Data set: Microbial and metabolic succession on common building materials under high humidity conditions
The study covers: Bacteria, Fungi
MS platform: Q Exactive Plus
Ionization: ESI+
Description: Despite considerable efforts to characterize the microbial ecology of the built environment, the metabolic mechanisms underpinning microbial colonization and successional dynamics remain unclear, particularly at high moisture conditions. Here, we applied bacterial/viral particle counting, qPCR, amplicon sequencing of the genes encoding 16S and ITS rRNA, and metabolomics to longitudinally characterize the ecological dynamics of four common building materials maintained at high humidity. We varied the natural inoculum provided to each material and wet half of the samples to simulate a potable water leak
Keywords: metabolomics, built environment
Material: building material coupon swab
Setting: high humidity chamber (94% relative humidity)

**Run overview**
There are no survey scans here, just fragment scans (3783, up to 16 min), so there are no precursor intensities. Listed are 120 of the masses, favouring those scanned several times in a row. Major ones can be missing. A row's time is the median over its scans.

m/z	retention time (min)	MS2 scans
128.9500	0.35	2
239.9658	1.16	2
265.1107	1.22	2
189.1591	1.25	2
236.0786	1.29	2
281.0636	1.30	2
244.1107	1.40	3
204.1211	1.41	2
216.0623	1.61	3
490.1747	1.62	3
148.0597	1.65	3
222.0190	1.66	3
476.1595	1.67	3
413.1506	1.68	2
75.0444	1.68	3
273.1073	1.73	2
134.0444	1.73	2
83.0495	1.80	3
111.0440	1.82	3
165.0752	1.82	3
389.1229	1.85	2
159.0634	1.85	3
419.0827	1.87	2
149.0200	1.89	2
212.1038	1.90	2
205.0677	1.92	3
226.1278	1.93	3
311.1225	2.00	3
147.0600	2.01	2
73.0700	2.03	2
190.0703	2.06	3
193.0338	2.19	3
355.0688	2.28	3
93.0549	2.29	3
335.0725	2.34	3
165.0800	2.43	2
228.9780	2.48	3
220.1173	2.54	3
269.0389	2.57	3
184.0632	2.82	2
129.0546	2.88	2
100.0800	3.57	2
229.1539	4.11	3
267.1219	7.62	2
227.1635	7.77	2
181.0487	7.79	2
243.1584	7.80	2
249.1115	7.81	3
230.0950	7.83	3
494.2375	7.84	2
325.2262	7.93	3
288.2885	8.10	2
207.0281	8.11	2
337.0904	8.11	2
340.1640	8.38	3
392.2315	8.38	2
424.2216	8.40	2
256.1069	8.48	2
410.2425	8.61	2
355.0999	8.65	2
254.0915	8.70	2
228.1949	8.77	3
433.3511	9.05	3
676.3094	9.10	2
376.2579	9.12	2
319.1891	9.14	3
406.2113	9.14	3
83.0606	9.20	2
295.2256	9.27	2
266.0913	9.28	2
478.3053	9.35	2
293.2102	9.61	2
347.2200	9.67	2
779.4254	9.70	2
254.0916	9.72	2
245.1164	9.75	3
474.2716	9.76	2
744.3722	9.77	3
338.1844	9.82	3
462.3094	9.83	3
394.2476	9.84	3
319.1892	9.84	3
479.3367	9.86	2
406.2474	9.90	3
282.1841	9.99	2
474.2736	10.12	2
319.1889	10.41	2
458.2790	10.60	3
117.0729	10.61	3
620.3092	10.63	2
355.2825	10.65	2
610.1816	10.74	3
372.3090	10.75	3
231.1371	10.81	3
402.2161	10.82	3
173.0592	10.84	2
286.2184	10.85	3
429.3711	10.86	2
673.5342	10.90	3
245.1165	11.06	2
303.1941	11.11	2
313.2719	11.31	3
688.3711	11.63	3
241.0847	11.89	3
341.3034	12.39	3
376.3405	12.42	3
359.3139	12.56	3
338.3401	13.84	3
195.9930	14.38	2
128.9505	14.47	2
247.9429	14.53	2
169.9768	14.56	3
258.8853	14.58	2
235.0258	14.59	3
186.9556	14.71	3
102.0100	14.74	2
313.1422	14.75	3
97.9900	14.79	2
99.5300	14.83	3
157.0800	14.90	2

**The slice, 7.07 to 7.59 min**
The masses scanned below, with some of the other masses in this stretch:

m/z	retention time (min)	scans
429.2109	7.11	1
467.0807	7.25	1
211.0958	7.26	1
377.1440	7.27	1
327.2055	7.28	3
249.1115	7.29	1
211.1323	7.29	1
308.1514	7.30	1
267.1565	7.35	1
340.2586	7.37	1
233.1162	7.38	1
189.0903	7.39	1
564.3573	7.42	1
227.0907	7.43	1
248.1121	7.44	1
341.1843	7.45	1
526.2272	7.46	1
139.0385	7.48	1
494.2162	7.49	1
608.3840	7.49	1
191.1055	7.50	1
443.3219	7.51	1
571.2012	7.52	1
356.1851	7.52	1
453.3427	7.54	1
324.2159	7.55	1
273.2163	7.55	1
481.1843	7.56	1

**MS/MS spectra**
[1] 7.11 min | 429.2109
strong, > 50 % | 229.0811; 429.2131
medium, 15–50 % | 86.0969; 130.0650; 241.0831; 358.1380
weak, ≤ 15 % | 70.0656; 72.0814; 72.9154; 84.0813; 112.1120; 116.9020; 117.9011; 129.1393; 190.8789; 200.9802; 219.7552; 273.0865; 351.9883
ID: Small ions: 130.0650 C9H8N+, 112.1120 C7H14N+, 86.0969 C5H12N+, 84.0813 C5H10N+, 72.0814 C4H10N+, 70.0656 C4H8N+. Possible markers: 130.0650 (indole methylene), 86.0969 (leucine or isoleucine immonium). Candidate ion formulas, none certain: C22H29N4O5+ 0.12. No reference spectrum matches.

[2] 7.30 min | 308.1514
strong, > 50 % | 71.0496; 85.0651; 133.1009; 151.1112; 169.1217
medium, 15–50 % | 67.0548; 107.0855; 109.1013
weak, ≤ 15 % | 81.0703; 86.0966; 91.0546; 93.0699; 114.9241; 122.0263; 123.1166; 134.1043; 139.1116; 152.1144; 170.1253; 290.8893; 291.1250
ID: Composition C13H26NO5S+; not identified further. Confidence 0.98. Class: Carboxylic acids and derivatives.
Peak formulas, by exact mass: 67.0548 C5H7+; 71.0496 C4H7O+; 81.0703 C6H9+; 85.0651 C5H9O+; 86.0966 C5H12N+; 91.0546 C7H7+; 107.0855 C8H11+; 109.1013 C8H13+; 123.1166 C9H15+; 133.1009 C10H13+; 151.1112 C10H15O+; 169.1217 C10H17O2+

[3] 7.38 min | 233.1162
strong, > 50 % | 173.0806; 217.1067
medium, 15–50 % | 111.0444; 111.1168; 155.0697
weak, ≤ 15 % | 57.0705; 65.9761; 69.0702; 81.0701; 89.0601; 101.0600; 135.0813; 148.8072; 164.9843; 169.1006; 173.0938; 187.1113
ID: Composition C14H17O3+; not identified further. A better scan would help confirm this. Much of the strong signal is not assigned to this ion.

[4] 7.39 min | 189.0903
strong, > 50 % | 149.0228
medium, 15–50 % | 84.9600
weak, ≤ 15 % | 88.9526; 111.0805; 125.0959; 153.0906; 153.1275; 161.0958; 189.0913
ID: Tentative composition C12H13O2+. Much of the strong signal is not assigned to this ion.

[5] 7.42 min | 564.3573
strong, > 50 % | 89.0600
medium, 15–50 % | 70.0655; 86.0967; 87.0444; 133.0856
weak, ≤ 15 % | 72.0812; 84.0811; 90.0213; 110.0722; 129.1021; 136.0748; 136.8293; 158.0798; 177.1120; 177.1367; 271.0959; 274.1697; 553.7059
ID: Composition C24H54NO13+; not identified further. Confidence 1.00. Class: Organooxygen compounds.
Peak formulas, by exact mass: 87.0444 C4H7O2+; 89.0600 C4H9O2+; 133.0856 C6H13O3+; 177.1120 C8H17O4+; 271.0959 C16H15O4+

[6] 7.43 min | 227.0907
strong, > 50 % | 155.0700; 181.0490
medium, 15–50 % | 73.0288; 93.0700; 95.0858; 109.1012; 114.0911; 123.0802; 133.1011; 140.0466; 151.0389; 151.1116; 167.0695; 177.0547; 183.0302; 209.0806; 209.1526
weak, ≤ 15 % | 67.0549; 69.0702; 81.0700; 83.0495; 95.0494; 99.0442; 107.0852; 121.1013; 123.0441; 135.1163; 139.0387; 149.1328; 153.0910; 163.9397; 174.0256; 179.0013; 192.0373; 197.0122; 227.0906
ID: Likely formula C11H14O5 ([M+H]+, ion C11H15O5+). Confidence 0.99.
Chance of each structure for C11H14O5 [M+H]+: COc1cc(C(=O)CCO)cc(OC)c1O, p=41%; 3-hydroxy-1-(2-hydroxy-4,5-dimethoxyphenyl)propan-1-one, COc1cc(O)c(C(=O)CCO)cc1OC, p=13%; 3-hydroxy-1-(3-hydroxy-4,5-dimethoxyphenyl)propan-1-one, COc1cc(C(=O)CCO)cc(O)c1OC, p=11%; 3-hydroxy-1-(2-hydroxy-4,6-dimethoxyphenyl)propan-1-one, COc1cc(O)c(C(=O)CCO)c(OC)c1, p=4%; none of these, p=31%
Peak formulas, by exact mass: 67.0549 C5H7+; 69.0702 C5H9+; 73.0288 C3H5O2+; 81.0700 C6H9+; 83.0495 C5H7O+; 93.0700 C7H9+; 95.0494 C6H7O+; 95.0858 C7H11+; 99.0442 C5H7O2+; 107.0852 C8H11+; 109.1012 C8H13+; 121.1013 C9H13+; 123.0441 C7H7O2+; 123.0802 C8H11O+; 139.0387 C7H7O3+ loss of C4H8O2; 140.0466 C7H8O3+•; 151.0389 C8H7O3+ loss of C3H8O2; 153.0910 C9H13O2+ loss of C2H2O3; 155.0700 C8H11O3+ loss of C3H4O2; 167.0695 C9H11O3+ loss of C2H4O2; 177.0547 C10H9O3+; 181.0490 C9H9O4+ loss of C2H6O; 209.0806 C11H13O4+ loss of H2O; 227.0906 precursor

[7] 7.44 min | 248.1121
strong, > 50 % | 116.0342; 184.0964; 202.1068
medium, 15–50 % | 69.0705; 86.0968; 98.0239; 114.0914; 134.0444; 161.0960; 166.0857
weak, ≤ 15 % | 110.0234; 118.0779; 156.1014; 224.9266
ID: Likely formula C10H17NO6 ([M+H]+, ion C10H18NO6+). Confidence 0.98. Class: Carboxylic acids and derivatives.
Chance of each structure for C10H17NO6 [M+H]+: CCC(C)C(NC(=O)C(O)CC(=O)O)C(=O)O (in silico), p=16%; CCC(C)C(NC(=O)CC(O)C(=O)O)C(=O)O, p=5%; none of these, p=79%
Peak formulas, by exact mass: 69.0705 C5H9+; 86.0968 C5H12N+; 98.0239 C4H4NO2+; 110.0234 C5H4NO2+; 114.0914 C6H12NO+; 116.0342 C4H6NO3+; 134.0444 C4H8NO4+; 156.1014 C8H14NO2+ loss of C2H4O4; 166.0857 C9H12NO2+; 184.0964 C9H14NO3+ loss of CH2O2 + H2O; 202.1068 C9H16NO4+ loss of CH2O2

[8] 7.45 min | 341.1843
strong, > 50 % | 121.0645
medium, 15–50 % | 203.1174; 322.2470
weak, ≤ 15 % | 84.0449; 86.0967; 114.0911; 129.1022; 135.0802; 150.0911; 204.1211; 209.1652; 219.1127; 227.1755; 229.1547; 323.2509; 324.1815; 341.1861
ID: Tentative composition C20H25N2O3+. Confidence 0.65.
Peak formulas, by exact mass: 86.0967 C5H12N+; 121.0645 C8H9O+; 135.0802 C9H11O+; 150.0911 C9H12NO+; 203.1174 C12H15N2O+; 209.1652 C12H21N2O+; 219.1127 C12H15N2O2+; 324.1815 C20H24N2O2+•; 341.1861 precursor

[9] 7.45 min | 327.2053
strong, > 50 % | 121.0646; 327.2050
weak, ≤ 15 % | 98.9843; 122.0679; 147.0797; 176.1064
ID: Tentative composition C20H27N2O2+. Confidence 0.67.
Chance of each structure for C20H26N2O2 [M+H]+: COc1ccc(CC2CNC(Cc3ccc(OC)cc3)CN2)cc1 (in silico), p=16%; none of these, p=84%
Peak formulas, by exact mass: 121.0646 C8H9O+; 147.0797 C10H11O+; 327.2050 precursor

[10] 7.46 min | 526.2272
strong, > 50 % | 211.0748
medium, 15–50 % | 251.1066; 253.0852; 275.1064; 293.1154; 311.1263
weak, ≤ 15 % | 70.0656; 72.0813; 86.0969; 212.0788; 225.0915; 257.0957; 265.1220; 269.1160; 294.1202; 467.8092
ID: Likely formula C25H32O11 ([M+NH4]+, ion C25H36NO11+). Confidence 0.94. Class: Diarylheptanoids.
Peak formulas, by exact mass: 211.0748 C14H11O2+; 251.1066 C17H15O2+; 253.0852 C16H13O3+; 257.0957 C19H13O+; 265.1220 C18H17O2+; 269.1160 C17H17O3+; 275.1064 C19H15O2+

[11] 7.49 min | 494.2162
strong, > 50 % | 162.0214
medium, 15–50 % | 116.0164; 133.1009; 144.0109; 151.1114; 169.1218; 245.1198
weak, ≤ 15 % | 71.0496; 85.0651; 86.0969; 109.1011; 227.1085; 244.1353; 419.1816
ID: Likely formula C20H35N3O9S ([M+H]+, ion C20H36N3O9S+). Confidence 0.91. Class: Carboxylic acids and derivatives.
Chance of each structure for C20H35N3O9S [M+H]+: NC(CCC(=O)NC(CSC(CCCCCCCO)CC(=O)O)C(=O)NCC(=O)O)C(=O)O (in silico), p=18%; none of these, p=82%
Peak formulas, by exact mass: 71.0496 C4H7O+; 85.0651 C5H9O+; 86.0969 C5H12N+; 116.0164 C4H6NOS+; 133.1009 C10H13+; 144.0109 C5H6NO2S+; 151.1114 C10H15O+; 162.0214 C5H8NO3S+; 169.1218 C10H17O2+; 227.1085 C10H17N3OS+•; 244.1353 C12H22NO2S+; 245.1198 C12H21O3S+

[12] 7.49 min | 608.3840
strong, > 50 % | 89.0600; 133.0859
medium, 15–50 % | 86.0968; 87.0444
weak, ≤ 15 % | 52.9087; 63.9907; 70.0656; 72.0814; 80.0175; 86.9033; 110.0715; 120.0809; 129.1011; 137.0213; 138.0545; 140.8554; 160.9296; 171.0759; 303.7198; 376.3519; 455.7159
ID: Composition C26H58NO14+; not identified further. Confidence 1.00. Class: Organooxygen compounds.
Peak formulas, by exact mass: 87.0444 C4H7O2+; 89.0600 C4H9O2+; 133.0859 C6H13O3+

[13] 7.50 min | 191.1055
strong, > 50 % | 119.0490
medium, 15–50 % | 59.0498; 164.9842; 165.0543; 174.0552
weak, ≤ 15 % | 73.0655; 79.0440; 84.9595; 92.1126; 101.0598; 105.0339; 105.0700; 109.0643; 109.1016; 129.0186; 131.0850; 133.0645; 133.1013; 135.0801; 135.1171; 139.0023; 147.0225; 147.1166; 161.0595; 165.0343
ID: Likely formula C12H14O2 ([M+H]+, ion C12H15O2+). Confidence 0.79.
Peak formulas, by exact mass: 59.0498 C3H7O+; 101.0598 C5H9O2+ loss of C7H6; 105.0339 C7H5O+ loss of C5H10O; 105.0700 C8H9+ loss of C4H6O2; 119.0490 C8H7O+ loss of C4H8O; 131.0850 C10H11+ loss of C2H4O2; 133.0645 C9H9O+ loss of C3H6O; 133.1013 C10H13+ loss of C2H2O2; 135.0801 C9H11O+ loss of C3H4O; 135.1171 C10H15+ loss of C2O2; 147.1166 C11H15+ loss of CO2; 161.0595 C10H9O2+ loss of C2H6

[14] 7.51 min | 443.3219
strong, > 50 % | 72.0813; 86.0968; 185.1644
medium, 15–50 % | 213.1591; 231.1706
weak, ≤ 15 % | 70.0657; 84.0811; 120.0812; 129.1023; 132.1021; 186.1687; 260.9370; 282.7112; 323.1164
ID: Likely formula C22H42N4O5 ([M+H]+, ion C22H43N4O5+). Confidence 0.96. Class: Polypeptides.
Peak formulas, by exact mass: 70.0657 C4H8N+; 72.0813 C4H10N+; 86.0968 C5H12N+; 120.0812 C8H10N+; 129.1023 C6H13N2O+; 132.1021 C6H14NO2+; 185.1644 C10H21N2O+; 213.1591 C11H21N2O2+; 231.1706 C11H23N2O3+

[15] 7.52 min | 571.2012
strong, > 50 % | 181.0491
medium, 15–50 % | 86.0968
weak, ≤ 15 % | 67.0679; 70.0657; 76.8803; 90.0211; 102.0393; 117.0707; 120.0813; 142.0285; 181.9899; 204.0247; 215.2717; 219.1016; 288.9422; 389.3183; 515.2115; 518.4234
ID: Small ions: 120.0813 C8H10N+, 86.0968 C5H12N+, 70.0657 C4H8N+. Possible markers: 86.0968 (leucine or isoleucine immonium). No confident formula. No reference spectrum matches.

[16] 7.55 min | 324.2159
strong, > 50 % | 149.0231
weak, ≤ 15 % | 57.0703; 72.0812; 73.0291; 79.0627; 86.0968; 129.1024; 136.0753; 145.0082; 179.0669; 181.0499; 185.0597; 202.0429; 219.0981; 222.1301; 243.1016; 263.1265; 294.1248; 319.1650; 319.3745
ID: Composition C18H30NO4+; not identified further. Confidence 0.99. Class: Benzene and substituted derivatives.
Peak formulas, by exact mass: 57.0703 C4H9+; 72.0812 C4H10N+; 73.0291 C3H5O2+; 86.0968 C5H12N+; 136.0753 C8H10NO+; 149.0231 C8H5O3+; 181.0499 C9H9O4+

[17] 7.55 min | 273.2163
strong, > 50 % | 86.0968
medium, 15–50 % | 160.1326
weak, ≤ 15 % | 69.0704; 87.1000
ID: Likely formula C14H28N2O3 ([M+H]+, ion C14H29N2O3+). Confidence 0.99. Class: Carboxylic acids and derivatives.
Peak formulas, by exact mass: 69.0704 C5H9+; 86.0968 C5H12N+; 160.1326 C8H18NO2+

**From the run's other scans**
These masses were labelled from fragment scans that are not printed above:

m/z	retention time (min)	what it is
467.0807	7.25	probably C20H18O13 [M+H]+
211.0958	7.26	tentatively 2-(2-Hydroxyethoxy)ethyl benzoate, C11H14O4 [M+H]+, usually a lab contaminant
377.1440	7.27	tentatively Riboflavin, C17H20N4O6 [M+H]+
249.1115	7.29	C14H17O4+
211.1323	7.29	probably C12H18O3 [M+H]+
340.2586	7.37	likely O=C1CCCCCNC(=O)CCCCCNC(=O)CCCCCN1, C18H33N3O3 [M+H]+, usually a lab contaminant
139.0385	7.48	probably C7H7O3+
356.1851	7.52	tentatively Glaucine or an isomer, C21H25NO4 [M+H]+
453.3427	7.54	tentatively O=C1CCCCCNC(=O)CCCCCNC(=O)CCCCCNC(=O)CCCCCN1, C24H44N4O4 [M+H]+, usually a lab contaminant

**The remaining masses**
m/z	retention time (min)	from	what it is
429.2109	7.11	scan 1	no label
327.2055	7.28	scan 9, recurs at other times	tentatively C20H27N2O2+ (perhaps background, or a peak's tail)
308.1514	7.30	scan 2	C13H26NO5S+
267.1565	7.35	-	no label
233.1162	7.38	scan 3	probably C14H17O3+ (the spectrum may be mixed)
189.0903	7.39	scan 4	tentatively C12H13O2+ (the spectrum may be mixed)
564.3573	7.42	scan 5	C24H54NO13+
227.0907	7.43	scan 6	probably C11H14O5 [M+H]+
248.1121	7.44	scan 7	probably C10H17NO6 [M+H]+
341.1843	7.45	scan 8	tentatively C20H25N2O3+
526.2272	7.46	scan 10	probably C25H32O11 [M+NH4]+
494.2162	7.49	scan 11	probably C20H35N3O9S [M+H]+
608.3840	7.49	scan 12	C26H58NO14+
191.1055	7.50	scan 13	probably C12H14O2 [M+H]+
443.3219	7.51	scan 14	probably C22H42N4O5 [M+H]+
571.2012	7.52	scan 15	no label
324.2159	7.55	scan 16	C18H30NO4+
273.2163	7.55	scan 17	probably C14H28N2O3 [M+H]+
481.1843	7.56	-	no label